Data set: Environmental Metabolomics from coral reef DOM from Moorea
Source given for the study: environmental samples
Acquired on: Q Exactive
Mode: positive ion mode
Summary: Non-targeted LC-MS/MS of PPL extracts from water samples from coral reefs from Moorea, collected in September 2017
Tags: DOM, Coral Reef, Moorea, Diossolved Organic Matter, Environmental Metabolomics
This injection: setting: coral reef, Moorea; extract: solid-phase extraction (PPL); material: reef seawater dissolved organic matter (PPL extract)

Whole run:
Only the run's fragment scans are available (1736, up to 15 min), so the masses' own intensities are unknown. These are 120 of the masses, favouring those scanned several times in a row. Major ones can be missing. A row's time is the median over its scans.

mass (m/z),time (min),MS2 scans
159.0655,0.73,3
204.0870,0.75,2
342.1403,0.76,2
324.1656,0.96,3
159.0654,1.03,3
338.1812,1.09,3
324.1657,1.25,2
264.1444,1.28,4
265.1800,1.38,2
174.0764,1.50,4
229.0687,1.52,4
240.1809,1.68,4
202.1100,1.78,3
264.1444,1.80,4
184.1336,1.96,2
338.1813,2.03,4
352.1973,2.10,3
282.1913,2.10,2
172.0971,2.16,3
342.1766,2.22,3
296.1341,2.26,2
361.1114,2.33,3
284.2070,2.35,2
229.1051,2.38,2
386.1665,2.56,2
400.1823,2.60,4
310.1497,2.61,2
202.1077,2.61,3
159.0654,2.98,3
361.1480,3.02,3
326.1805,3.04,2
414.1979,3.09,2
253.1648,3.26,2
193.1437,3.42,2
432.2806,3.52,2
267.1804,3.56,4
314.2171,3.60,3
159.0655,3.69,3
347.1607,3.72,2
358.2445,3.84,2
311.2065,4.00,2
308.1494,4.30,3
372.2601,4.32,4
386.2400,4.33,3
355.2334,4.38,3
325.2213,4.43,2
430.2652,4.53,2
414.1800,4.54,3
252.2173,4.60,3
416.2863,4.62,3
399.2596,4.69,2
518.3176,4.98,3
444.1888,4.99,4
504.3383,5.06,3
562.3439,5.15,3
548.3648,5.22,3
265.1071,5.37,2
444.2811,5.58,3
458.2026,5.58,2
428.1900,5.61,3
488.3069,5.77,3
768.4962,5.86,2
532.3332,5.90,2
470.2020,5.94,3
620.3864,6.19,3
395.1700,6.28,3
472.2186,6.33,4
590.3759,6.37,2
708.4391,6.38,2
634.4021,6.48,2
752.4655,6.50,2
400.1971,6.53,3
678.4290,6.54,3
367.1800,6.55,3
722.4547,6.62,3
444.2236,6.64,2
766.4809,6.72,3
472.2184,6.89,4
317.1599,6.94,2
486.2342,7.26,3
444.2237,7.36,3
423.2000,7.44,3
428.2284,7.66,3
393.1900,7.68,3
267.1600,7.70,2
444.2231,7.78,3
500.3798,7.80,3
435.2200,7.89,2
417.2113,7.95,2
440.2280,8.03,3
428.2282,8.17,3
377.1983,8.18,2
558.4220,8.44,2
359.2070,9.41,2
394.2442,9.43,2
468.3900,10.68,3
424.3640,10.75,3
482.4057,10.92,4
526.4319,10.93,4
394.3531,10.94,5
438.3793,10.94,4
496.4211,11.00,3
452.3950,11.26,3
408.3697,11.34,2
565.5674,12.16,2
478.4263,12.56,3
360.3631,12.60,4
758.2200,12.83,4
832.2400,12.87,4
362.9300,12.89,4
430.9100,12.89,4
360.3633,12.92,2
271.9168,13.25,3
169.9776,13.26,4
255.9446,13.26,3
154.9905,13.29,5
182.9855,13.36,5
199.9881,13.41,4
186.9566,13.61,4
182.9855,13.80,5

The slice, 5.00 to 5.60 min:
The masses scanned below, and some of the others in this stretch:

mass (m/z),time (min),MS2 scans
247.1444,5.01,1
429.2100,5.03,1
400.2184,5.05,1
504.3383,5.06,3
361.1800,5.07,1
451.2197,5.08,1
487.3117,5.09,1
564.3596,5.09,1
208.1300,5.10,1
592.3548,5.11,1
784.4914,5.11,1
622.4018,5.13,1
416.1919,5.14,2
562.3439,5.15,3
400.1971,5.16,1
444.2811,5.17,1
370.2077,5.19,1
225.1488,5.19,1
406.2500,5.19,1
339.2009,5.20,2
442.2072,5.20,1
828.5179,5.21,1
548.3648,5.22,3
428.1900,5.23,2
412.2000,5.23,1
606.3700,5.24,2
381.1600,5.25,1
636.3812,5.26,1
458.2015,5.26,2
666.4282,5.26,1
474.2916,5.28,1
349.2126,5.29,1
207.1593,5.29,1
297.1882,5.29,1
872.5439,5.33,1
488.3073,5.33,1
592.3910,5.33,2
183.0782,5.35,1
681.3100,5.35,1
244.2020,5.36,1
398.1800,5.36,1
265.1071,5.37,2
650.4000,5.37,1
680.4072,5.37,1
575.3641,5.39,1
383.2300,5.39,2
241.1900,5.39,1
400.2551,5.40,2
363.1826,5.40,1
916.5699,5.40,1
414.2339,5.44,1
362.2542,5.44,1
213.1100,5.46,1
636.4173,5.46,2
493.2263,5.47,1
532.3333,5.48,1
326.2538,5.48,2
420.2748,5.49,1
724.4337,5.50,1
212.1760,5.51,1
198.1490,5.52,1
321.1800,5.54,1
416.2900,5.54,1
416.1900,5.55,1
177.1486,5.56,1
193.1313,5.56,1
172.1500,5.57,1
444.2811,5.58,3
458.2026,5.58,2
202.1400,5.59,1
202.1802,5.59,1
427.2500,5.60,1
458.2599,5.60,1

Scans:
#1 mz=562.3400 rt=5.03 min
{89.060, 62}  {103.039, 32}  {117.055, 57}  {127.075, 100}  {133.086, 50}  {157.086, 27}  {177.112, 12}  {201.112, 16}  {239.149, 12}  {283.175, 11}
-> Fragments with one fitting formula: 157.086 C8H13O3+, 133.086 C6H13O3+, 127.075 C7H11O2+, 117.055 C5H9O3+, 103.039 C4H7O3+, 89.060 C4H9O2+. Commonly read as 133.086 (polyethylene glycol unit), 89.060 (polyethylene glycol unit), though other structures fit. Ranked ion formulas (unconfirmed): C31H48NO8+, score 0.24; C28H52NO8S+, score 0.09. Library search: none.

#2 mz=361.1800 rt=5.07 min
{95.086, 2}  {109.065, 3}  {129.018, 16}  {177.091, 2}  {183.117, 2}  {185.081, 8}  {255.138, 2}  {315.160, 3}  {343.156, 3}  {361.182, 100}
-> Fragments with one fitting formula: 95.086 C7H11+. No formula scored well. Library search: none.

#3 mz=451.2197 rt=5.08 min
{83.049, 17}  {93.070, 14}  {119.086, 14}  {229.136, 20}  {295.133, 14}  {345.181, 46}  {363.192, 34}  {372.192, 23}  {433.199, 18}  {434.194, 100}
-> Likely metal adduct ion.

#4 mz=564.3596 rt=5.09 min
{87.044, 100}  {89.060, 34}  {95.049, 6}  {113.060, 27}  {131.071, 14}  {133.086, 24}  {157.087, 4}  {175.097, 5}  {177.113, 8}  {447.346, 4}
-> [M+NH4]+ of C24H50O13, probably dodecaethylene glycol, OCCOCCOCCOCCOCCOCCOCCOCCOCCOCCOCCOCCO. Class: Organooxygen compounds.
Structure candidates for C24H50O13 [M+NH4]+, most likely first:
- dodecaethylene glycol, OCCOCCOCCOCCOCCOCCOCCOCCOCCOCCOCCOCCO (0.86)
- none of these (0.14)
Annotated peaks:
- m/z 87.044 C4H7O2+
- m/z 89.060 C4H9O2+ (piece *CCOCCO)
- m/z 95.049 C6H7O+
- m/z 113.060 C6H9O2+
- m/z 131.071 C6H11O3+
- m/z 133.086 C6H13O3+ (piece *CCOCCOCCO)
- m/z 157.087 C8H13O3+
- m/z 175.097 C8H15O4+
- m/z 177.113 C8H17O4+ (piece *CCOCCOCCOCCO)

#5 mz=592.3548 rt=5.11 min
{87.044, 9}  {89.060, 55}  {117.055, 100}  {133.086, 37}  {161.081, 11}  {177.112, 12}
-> [M+NH4]+ of C25H50O14, probably COC(=O)COCCOCCOCCOCCOCCOCCOCCOCCOCCOCCOCCO. Class: Carboxylic acids and derivatives.
Structure candidates for C25H50O14 [M+NH4]+, most likely first:
- COC(=O)COCCOCCOCCOCCOCCOCCOCCOCCOCCOCCOCCO (0.74)
- none of these (0.26)
Annotated peaks:
- m/z 87.044 C4H7O2+
- m/z 89.060 C4H9O2+ (piece *CCOCCO)
- m/z 117.055 C5H9O3+
- m/z 133.086 C6H13O3+ (piece *CCOCCOCCO)
- m/z 161.081 C7H13O4+
- m/z 177.112 C8H17O4+ (piece *CCOCCOCCOCCO)

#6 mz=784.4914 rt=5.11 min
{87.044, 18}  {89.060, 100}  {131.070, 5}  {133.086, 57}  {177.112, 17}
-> [M+NH4]+ of C34H70O18, probably HO-PEG17-OH, OCCOCCOCCOCCOCCOCCOCCOCCOCCOCCOCCOCCOCCOCCOCCOCCOCCO. Class: Organooxygen compounds.
Structure candidates for C34H70O18 [M+NH4]+, most likely first:
- HO-PEG17-OH, OCCOCCOCCOCCOCCOCCOCCOCCOCCOCCOCCOCCOCCOCCOCCOCCOCCO (0.87)
- none of these (0.13)
Annotated peaks:
- m/z 87.044 C4H7O2+
- m/z 89.060 C4H9O2+ (piece *CCOCCO)
- m/z 131.070 C6H11O3+
- m/z 133.086 C6H13O3+ (piece *CCOCCOCCO)
- m/z 177.112 C8H17O4+ (piece *CCOCCOCCOCCO)

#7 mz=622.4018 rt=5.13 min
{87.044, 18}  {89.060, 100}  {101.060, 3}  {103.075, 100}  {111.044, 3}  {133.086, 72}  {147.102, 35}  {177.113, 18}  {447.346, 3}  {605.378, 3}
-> Tentatively COCCOCCOCCOCCOCCOCCOCCOCCOCCOCCOCCOCCOCCO (C27H56O14, [M+NH4]+). Class: Organooxygen compounds.
Structure candidates for C27H56O14 [M+NH4]+, most likely first:
- COCCOCCOCCOCCOCCOCCOCCOCCOCCOCCOCCOCCOCCO (0.63)
- none of these (0.37)
Annotated peaks:
- m/z 87.044 C4H7O2+
- m/z 89.060 C4H9O2+
- m/z 103.075 C5H11O2+
- m/z 133.086 C6H13O3+
- m/z 147.102 C7H15O3+
- m/z 177.113 C8H17O4+

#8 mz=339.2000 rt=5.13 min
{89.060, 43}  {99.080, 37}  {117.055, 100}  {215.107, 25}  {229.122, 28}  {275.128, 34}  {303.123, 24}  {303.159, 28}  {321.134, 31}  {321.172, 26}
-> Ion C15H31O8+, likely [M+H]+ of C15H30O8; structure open. A better scan would help confirm this.
Annotated peaks:
- m/z 89.060 C4H9O2+
- m/z 99.080 C6H11O+
- m/z 117.055 C5H9O3+

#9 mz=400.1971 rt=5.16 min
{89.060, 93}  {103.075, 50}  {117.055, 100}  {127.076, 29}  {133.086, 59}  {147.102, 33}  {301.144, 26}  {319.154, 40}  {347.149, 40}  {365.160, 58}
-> Ion C19H30NO8+, likely [M+NH4]+ of C19H26O8; structure open. A better scan would help confirm this.
Annotated peaks:
- m/z 89.060 C4H9O2+
- m/z 103.075 C5H11O2+
- m/z 117.055 C5H9O3+
- m/z 127.076 C7H11O2+
- m/z 133.086 C6H13O3+
- m/z 147.102 C7H15O3+
- m/z 301.144 C18H21O4+
- m/z 319.154 C18H23O5+
- m/z 347.149 C19H23O6+
- m/z 365.160 C19H25O7+

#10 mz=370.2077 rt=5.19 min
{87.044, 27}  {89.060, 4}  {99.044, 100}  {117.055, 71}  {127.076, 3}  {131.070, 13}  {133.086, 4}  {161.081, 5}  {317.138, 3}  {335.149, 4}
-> [M+NH4]+ of C15H28O9; a weak lead is COC(=O)CCOCCOCCOCCOCCOCCC(=O)O or something close to it. Class: Carboxylic acids and derivatives.
Structure candidates for C15H28O9 [M+NH4]+, most likely first:
- COC(=O)CCOCCOCCOCCOCCOCCC(=O)O (0.36)
- COC(=O)CCOCCOCCOCCOCCOCC(=O)OC (0.16)
- none of these (0.48)
Annotated peaks:
- m/z 87.044 C4H7O2+
- m/z 89.060 C4H9O2+
- m/z 99.044 C5H7O2+
- m/z 117.055 C5H9O3+
- m/z 131.070 C6H11O3+
- m/z 133.086 C6H13O3+
- m/z 161.081 C7H13O4+

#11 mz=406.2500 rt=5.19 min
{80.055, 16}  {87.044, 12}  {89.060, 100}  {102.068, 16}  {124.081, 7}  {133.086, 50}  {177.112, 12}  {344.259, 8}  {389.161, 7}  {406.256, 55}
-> Fragments with one fitting formula: 133.086 C6H13O3+, 89.060 C4H9O2+, 87.044 C4H7O2+. Commonly read as 133.086 (polyethylene glycol unit), 89.060 (polyethylene glycol unit), though other structures fit. No formula scored well. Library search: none.

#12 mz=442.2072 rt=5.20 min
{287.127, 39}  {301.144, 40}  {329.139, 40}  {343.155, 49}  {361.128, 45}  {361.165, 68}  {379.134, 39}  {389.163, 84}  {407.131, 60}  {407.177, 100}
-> Composition C21H32NO9+; not identified further.
Annotated peaks:
- m/z 301.144 C18H21O4+
- m/z 329.139 C19H21O5+
- m/z 343.155 C20H23O5+
- m/z 361.128 C19H21O7+
- m/z 361.165 C20H25O6+

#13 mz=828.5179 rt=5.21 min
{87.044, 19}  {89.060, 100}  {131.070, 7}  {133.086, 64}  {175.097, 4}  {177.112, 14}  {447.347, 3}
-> [M+NH4]+ of C36H74O19, probably OCCOCCOCCOCCOCCOCCOCCOCCOCCOCCOCCOCCOCCOCCOCCOCCOCCOCCO. Class: Organooxygen compounds.
Structure candidates for C36H74O19 [M+NH4]+, most likely first:
- OCCOCCOCCOCCOCCOCCOCCOCCOCCOCCOCCOCCOCCOCCOCCOCCOCCOCCO (0.70)
- none of these (0.30)
Annotated peaks:
- m/z 87.044 C4H7O2+
- m/z 89.060 C4H9O2+ (piece *CCOCCO)
- m/z 131.070 C6H11O3+
- m/z 133.086 C6H13O3+ (piece *CCOCCOCCO)
- m/z 177.112 C8H17O4+ (piece *CCOCCOCCOCCO)

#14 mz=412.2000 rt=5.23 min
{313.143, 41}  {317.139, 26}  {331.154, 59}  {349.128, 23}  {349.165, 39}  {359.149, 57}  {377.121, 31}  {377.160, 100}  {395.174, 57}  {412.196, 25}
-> Mass differences fit NH3 to 395.174. No formula scored well. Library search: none.

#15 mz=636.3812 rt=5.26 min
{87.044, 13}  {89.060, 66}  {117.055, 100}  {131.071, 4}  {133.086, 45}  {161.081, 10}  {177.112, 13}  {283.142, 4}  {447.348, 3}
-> [M+NH4]+ of C27H54O15, probably COC(=O)COCCOCCOCCOCCOCCOCCOCCOCCOCCOCCOCCOCCO. Class: Carboxylic acids and derivatives.
Structure candidates for C27H54O15 [M+NH4]+, most likely first:
- COC(=O)COCCOCCOCCOCCOCCOCCOCCOCCOCCOCCOCCOCCO (0.73)
- O=C(O)CCOCCOCCOCCOCCOCCOCCOCCOCCOCCOCCOCCOCCO (0.06)
- none of these (0.21)
Annotated peaks:
- m/z 87.044 C4H7O2+
- m/z 89.060 C4H9O2+ (piece *CCOCCO)
- m/z 117.055 C5H9O3+
- m/z 133.086 C6H13O3+ (piece *CCOCCOCCO)
- m/z 161.081 C7H13O4+
- m/z 177.112 C8H17O4+ (piece *CCOCCOCCOCCO)

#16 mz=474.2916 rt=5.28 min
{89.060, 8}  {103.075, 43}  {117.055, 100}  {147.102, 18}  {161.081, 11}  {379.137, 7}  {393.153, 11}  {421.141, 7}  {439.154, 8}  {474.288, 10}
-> [M+NH4]+ of C20H40O11; a weak lead is COCCOCCOCCOCCOCCOCCOCCOCCOCC(=O)OC or something close to it. Class: Carboxylic acids and derivatives.
Structure candidates for C20H40O11 [M+NH4]+, most likely first:
- COCCOCCOCCOCCOCCOCCOCCOCCOCC(=O)OC (0.37)
- COCCOCCOCCOCCOCCOCCOCCOCCOCCC(=O)O (0.05)
- none of these (0.58)
Annotated peaks:
- m/z 89.060 C4H9O2+
- m/z 103.075 C5H11O2+
- m/z 117.055 C5H9O3+
- m/z 147.102 C7H15O3+
- m/z 161.081 C7H13O4+
- m/z 474.288 C20H44NO11+ precursor

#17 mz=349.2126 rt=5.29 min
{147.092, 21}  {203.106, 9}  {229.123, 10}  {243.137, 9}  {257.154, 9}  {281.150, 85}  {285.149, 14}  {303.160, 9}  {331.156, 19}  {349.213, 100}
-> Tentative composition C19H29N2O4+.
Annotated peaks:
- m/z 147.092 C9H11N2+
- m/z 203.106 C13H15O2+
- m/z 229.123 C15H17O2+
- m/z 243.137 C16H19O2+
- m/z 257.154 C17H21O2+
- m/z 281.150 C14H21N2O4+
- m/z 285.149 C18H21O3+
- m/z 303.160 C18H23O4+
- m/z 349.213 C19H29N2O4+ precursor

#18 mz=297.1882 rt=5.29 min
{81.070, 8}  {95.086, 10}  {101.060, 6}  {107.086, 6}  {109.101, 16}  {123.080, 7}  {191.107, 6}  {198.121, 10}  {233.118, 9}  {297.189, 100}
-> Fragments with one fitting formula: 123.080 C8H11O+, 109.101 C8H13+, 107.086 C8H11+, 101.060 C5H9O2+, 95.086 C7H11+, 81.070 C6H9+. No formula scored well. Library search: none.

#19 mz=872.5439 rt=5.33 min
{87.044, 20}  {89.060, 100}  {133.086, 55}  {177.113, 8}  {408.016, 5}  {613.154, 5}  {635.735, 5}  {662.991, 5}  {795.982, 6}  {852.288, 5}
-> [M+NH4]+ of C38H78O20, probably OCCOCCOCCOCCOCCOCCOCCOCCOCCOCCOCCOCCOCCOCCOCCOCCOCCOCCOCCO. Class: Organooxygen compounds.
Structure candidates for C38H78O20 [M+NH4]+, most likely first:
- OCCOCCOCCOCCOCCOCCOCCOCCOCCOCCOCCOCCOCCOCCOCCOCCOCCOCCOCCO (0.71)
- none of these (0.29)
Annotated peaks:
- m/z 87.044 C4H7O2+
- m/z 89.060 C4H9O2+ (piece *CCOCCO)
- m/z 133.086 C6H13O3+ (piece *CCOCCOCCO)
- m/z 177.113 C8H17O4+ (piece *CCOCCOCCOCCO)

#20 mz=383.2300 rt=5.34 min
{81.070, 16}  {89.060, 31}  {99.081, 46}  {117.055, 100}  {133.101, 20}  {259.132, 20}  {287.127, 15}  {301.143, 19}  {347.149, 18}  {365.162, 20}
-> Ion C17H35O9+, likely [M+H]+ of C17H34O9; structure open. A better scan would help confirm this.
Annotated peaks:
- m/z 81.070 C6H9+
- m/z 89.060 C4H9O2+
- m/z 99.081 C6H11O+
- m/z 117.055 C5H9O3+
- m/z 133.101 C10H13+

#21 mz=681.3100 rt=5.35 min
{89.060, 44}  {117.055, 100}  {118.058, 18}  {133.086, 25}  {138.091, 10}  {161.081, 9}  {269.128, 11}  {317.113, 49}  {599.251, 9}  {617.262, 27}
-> Tentative composition C35H45N4O10+. A better scan would help confirm this.
Annotated peaks:
- m/z 117.055 C5H9O3+
- m/z 138.091 C8H12NO+
- m/z 161.081 C7H13O4+
- m/z 269.128 C16H17N2O2+
- m/z 317.113 C16H17N2O5+
- m/z 599.251 C33H35N4O7+
- m/z 617.262 C33H37N4O8+

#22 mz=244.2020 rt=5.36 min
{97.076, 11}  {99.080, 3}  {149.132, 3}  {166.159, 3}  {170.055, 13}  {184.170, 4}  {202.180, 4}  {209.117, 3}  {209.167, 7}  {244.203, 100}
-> Ion C12H26N3O2+, likely [M+H]+ of C12H25N3O2; structure open. A better scan would help confirm this.
Annotated peaks:
- m/z 97.076 C5H9N2+
- m/z 149.132 C11H17+
- m/z 166.159 C11H20N+
- m/z 184.170 C11H22NO+
- m/z 202.180 C11H24NO2+
- m/z 244.203 C12H26N3O2+ precursor

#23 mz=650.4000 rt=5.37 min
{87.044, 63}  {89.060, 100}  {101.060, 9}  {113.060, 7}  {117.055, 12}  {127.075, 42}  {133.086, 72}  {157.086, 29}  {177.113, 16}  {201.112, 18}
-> Ion C28H60NO15+, likely [M+NH4]+ of C28H56O15; structure open.
Annotated peaks:
- m/z 87.044 C4H7O2+
- m/z 89.060 C4H9O2+
- m/z 101.060 C5H9O2+
- m/z 113.060 C6H9O2+
- m/z 117.055 C5H9O3+
- m/z 127.075 C7H11O2+
- m/z 133.086 C6H13O3+
- m/z 157.086 C8H13O3+
- m/z 177.113 C8H17O4+
- m/z 201.112 C10H17O4+

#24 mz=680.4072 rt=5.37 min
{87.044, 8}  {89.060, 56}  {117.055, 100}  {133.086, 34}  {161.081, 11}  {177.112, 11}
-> Tentatively COC(=O)COCCOCCOCCOCCOCCOCCOCCOCCOCCOCCOCCOCCOCCO (C29H58O16, [M+NH4]+). Class: Carboxylic acids and derivatives.
Structure candidates for C29H58O16 [M+NH4]+, most likely first:
- COC(=O)COCCOCCOCCOCCOCCOCCOCCOCCOCCOCCOCCOCCOCCO (0.69)
- O=C(O)CCOCCOCCOCCOCCOCCOCCOCCOCCOCCOCCOCCOCCOCCO (0.03)
- none of these (0.28)
Annotated peaks:
- m/z 87.044 C4H7O2+
- m/z 89.060 C4H9O2+
- m/z 117.055 C5H9O3+
- m/z 133.086 C6H13O3+
- m/z 161.081 C7H13O4+
- m/z 177.112 C8H17O4+

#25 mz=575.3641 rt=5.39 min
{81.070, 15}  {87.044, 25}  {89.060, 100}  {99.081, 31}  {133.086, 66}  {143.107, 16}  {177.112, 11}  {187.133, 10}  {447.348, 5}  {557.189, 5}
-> Ion C26H55O13+, likely [M+H]+ of C26H54O13; structure open. Class: Organooxygen compounds.
Structure candidates for C26H54O13 [M+H]+, most likely first:
- CCC(CO)(COCCOCCOCCOCCOCCO)COCCOCCOCCOCCOCCO (in silico) (0.11)
- none of these (0.89)
Annotated peaks:
- m/z 81.070 C6H9+
- m/z 87.044 C4H7O2+
- m/z 89.060 C4H9O2+
- m/z 99.081 C6H11O+
- m/z 133.086 C6H13O3+
- m/z 143.107 C8H15O2+
- m/z 177.112 C8H17O4+
- m/z 187.133 C10H19O3+

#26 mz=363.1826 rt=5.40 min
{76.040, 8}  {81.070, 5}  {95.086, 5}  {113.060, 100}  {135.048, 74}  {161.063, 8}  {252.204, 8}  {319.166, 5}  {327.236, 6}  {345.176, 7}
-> Fragments with one fitting formula: 113.060 C6H9O2+, 95.086 C7H11+, 81.070 C6H9+, 76.040 C2H6NO2+. No formula scored well. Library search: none.

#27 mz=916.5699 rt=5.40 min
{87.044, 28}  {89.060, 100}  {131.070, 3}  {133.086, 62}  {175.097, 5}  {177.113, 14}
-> [M+NH4]+ of C40H82O21, probably OCCOCCOCCOCCOCCOCCOCCOCCOCCOCCOCCOCCOCCOCCOCCOCCOCCOCCOCCOCCO. Class: Organooxygen compounds.
Structure candidates for C40H82O21 [M+NH4]+, most likely first:
- OCCOCCOCCOCCOCCOCCOCCOCCOCCOCCOCCOCCOCCOCCOCCOCCOCCOCCOCCOCCO (0.77)
- none of these (0.23)
Annotated peaks:
- m/z 87.044 C4H7O2+
- m/z 89.060 C4H9O2+ (piece *CCOCCO)
- m/z 133.086 C6H13O3+ (piece *CCOCCOCCO)
- m/z 175.097 C8H15O4+
- m/z 177.113 C8H17O4+ (piece *CCOCCOCCOCCO)

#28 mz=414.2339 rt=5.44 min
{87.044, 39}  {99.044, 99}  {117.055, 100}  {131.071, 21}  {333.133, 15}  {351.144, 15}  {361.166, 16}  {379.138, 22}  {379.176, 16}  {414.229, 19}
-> Ion C17H36NO10+, likely [M+NH4]+ of C17H32O10; structure open. A better scan would help confirm this.
Annotated peaks:
- m/z 87.044 C4H7O2+
- m/z 99.044 C5H7O2+
- m/z 117.055 C5H9O3+
- m/z 131.071 C6H11O3+

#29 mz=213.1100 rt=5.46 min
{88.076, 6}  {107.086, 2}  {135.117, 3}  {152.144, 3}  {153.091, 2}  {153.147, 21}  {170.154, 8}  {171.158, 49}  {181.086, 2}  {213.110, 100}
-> Fragments with one fitting formula: 88.076 C4H10NO+. No formula scored well. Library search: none.

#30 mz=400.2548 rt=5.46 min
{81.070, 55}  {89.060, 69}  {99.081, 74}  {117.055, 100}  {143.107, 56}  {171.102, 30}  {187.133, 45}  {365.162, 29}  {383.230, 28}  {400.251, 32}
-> Comes out with scan 20, and together they fit one molecule, C17H34O9, as [M+H]+ there and [M+NH4]+ here. So this ion is probably C17H38NO9+.
Annotated peaks:
- m/z 81.070 C6H9+
- m/z 89.060 C4H9O2+
- m/z 99.081 C6H11O+
- m/z 117.055 C5H9O3+
- m/z 143.107 C8H15O2+
- m/z 171.102 C9H15O3+
- m/z 187.133 C10H19O3+
- m/z 400.251 C17H38NO9+ precursor

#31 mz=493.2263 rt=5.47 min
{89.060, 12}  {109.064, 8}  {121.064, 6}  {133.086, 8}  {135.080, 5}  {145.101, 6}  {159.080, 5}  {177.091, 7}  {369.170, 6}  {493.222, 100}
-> Fragments with one fitting formula: 145.101 C11H13+, 89.060 C4H9O2+. Commonly read as 89.060 (polyethylene glycol unit), though other structures fit. No formula scored well. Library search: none.

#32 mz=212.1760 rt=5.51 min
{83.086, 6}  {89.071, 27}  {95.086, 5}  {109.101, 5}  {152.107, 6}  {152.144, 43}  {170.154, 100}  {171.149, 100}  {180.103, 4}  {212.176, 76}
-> Tentative composition C11H22N3O+. A better scan would help confirm this.
Annotated peaks:
- m/z 83.086 C6H11+
- m/z 89.071 C3H9N2O+
- m/z 95.086 C7H11+
- m/z 109.101 C8H13+
- m/z 152.107 C9H14NO+
- m/z 152.144 C10H18N+
- m/z 170.154 C10H20NO+
- m/z 171.149 C9H19N2O+
- m/z 212.176 C11H22N3O+ precursor

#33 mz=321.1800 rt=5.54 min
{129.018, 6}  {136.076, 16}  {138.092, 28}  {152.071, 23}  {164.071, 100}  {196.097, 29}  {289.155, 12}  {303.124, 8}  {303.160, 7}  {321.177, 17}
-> Tentative composition C17H25N2O4+.
Annotated peaks:
- m/z 129.018 C5H5O4+
- m/z 136.076 C8H10NO+
- m/z 138.092 C8H12NO+
- m/z 152.071 C8H10NO2+
- m/z 164.071 C9H10NO2+
- m/z 196.097 C10H14NO3+
- m/z 289.155 C16H21N2O3+

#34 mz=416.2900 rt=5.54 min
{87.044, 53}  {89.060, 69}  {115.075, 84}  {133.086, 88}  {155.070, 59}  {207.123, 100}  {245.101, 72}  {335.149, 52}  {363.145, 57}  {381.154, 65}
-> Fragments with one fitting formula: 155.070 C8H11O3+, 133.086 C6H13O3+, 115.075 C6H11O2+, 89.060 C4H9O2+, 87.044 C4H7O2+. Commonly read as 133.086 (polyethylene glycol unit), 89.060 (polyethylene glycol unit), though other structures fit. No formula scored well. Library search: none.

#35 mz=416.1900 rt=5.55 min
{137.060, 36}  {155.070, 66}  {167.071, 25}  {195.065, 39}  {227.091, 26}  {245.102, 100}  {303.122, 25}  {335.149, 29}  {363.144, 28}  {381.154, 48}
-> Ion C19H30NO9+, likely [M+NH4]+ of C19H26O9; structure open.
Annotated peaks:
- m/z 137.060 C8H9O2+
- m/z 155.070 C8H11O3+
- m/z 167.071 C9H11O3+
- m/z 195.065 C10H11O4+
- m/z 227.091 C11H15O5+
- m/z 245.102 C11H17O6+
- m/z 303.122 C17H19O5+
- m/z 335.149 C18H23O6+
- m/z 363.144 C19H23O7+
- m/z 381.154 C19H25O8+

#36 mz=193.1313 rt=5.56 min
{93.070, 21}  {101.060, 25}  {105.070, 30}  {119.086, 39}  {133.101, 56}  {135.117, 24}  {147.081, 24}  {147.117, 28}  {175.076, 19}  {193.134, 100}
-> No formula scored well. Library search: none.

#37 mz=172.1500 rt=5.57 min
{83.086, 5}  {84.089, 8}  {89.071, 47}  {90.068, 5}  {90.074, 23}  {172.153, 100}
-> No formula scored well. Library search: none.

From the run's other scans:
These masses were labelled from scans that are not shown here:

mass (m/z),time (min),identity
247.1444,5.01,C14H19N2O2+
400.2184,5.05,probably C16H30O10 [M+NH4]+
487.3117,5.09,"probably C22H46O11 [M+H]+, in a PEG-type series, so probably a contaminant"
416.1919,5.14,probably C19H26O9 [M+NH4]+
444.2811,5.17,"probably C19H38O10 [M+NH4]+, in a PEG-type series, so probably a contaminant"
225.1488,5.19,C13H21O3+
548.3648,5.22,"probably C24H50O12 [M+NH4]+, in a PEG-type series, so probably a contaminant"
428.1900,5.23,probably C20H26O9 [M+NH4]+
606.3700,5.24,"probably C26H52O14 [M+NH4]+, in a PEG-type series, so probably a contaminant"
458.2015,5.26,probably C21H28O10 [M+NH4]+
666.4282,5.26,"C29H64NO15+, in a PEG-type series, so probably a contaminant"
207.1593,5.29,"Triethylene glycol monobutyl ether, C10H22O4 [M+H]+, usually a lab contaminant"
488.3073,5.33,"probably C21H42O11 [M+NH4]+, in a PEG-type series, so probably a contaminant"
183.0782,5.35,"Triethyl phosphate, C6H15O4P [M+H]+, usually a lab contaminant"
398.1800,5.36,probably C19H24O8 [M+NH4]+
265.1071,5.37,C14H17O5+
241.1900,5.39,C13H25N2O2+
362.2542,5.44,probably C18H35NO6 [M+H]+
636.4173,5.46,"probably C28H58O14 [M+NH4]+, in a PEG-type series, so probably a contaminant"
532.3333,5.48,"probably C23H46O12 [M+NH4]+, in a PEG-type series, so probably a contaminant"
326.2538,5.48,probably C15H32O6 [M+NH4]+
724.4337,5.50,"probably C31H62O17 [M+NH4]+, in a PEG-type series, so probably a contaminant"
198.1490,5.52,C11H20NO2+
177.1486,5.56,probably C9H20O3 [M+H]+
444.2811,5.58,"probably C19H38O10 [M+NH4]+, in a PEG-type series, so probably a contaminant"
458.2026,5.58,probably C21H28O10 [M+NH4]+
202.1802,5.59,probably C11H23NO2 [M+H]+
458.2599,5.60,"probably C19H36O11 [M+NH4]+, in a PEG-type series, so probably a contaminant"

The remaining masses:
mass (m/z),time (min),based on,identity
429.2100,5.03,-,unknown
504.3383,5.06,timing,"probably [M+NH4]+ of the molecule that gives 487.3117 (C22H46O11), in a PEG-type series, so probably a contaminant"
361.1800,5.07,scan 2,unknown
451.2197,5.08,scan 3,probably a metal adduct ion
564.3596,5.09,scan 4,"likely dodecaethylene glycol, C24H50O13 [M+NH4]+, usually a lab contaminant"
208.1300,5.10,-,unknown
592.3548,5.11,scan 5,"likely COC(=O)COCCOCCOCCOCCOCCOCCOCCOCCOCCOCCOCCO, C25H50O14 [M+NH4]+, usually a lab contaminant"
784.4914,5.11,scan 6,"likely HO-PEG17-OH, C34H70O18 [M+NH4]+, usually a lab contaminant"
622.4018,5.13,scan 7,"tentatively COCCOCCOCCOCCOCCOCCOCCOCCOCCOCCOCCOCCOCCO, C27H56O14 [M+NH4]+, usually a lab contaminant"
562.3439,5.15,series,"probably an ethoxylated polymer, one of a series with steps of C2H4O"
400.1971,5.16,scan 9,probably C19H26O8 [M+NH4]+
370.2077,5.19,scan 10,"tentatively COC(=O)CCOCCOCCOCCOCCOCCC(=O)O or an isomer, C15H28O9 [M+NH4]+, usually a lab contaminant"
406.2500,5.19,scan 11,unknown
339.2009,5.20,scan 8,probably C15H30O8 [M+H]+
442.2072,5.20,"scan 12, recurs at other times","C21H32NO9+ (perhaps background, or a peak's tail)"
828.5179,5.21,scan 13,"likely OCCOCCOCCOCCOCCOCCOCCOCCOCCOCCOCCOCCOCCOCCOCCOCCOCCOCCO, C36H74O19 [M+NH4]+, usually a lab contaminant"
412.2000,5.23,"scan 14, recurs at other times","unknown (perhaps background, or a peak's tail)"
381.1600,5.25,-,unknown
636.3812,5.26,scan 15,"likely COC(=O)COCCOCCOCCOCCOCCOCCOCCOCCOCCOCCOCCOCCO, C27H54O15 [M+NH4]+, usually a lab contaminant"
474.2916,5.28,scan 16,"tentatively COCCOCCOCCOCCOCCOCCOCCOCCOCC(=O)OC or an isomer, C20H40O11 [M+NH4]+, usually a lab contaminant"
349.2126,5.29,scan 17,tentatively C19H29N2O4+
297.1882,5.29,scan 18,unknown
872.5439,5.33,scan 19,"likely OCCOCCOCCOCCOCCOCCOCCOCCOCCOCCOCCOCCOCCOCCOCCOCCOCCOCCOCCO, C38H78O20 [M+NH4]+, usually a lab contaminant"
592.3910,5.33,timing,probably [M+NH4]+ of the molecule that gives 575.3641 (C26H54O13)
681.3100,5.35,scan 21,tentatively C35H45N4O10+
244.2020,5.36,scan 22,probably C12H25N3O2 [M+H]+
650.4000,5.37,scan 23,probably C28H56O15 [M+NH4]+
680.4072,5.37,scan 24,"tentatively COC(=O)COCCOCCOCCOCCOCCOCCOCCOCCOCCOCCOCCOCCOCCO, C29H58O16 [M+NH4]+, usually a lab contaminant"
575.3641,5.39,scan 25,probably C26H54O13 [M+H]+
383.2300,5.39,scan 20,probably C17H34O9 [M+H]+
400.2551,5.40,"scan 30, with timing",probably [M+NH4]+ of the molecule that gives 383.2300 (C17H34O9)
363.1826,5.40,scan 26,unknown
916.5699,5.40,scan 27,"likely OCCOCCOCCOCCOCCOCCOCCOCCOCCOCCOCCOCCOCCOCCOCCOCCOCCOCCOCCOCCO, C40H82O21 [M+NH4]+, usually a lab contaminant"
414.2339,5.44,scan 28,"probably C17H32O10 [M+NH4]+, in a PEG-type series, so probably a contaminant"
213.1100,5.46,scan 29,unknown
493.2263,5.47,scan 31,unknown
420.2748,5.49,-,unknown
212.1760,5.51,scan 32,tentatively C11H22N3O+
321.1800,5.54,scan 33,tentatively C17H25N2O4+
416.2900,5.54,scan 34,unknown
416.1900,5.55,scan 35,probably C19H26O9 [M+NH4]+
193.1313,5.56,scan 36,unknown
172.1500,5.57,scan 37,unknown
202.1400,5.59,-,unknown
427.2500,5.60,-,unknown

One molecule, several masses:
- At 5.09 min, 2 masses probably come from one molecule, C22H46O11, in a PEG-type series, so probably a contaminant: 487.3117 [M+H]+ and 504.3383 [M+NH4]+.
- At 5.39 min, 2 masses probably come from one molecule, C26H54O13: 575.3641 [M+H]+ and 592.3910 [M+NH4]+.
- At 5.39 min, 2 masses probably come from one molecule, C17H34O9: 383.2300 [M+H]+ and 400.2551 [M+NH4]+.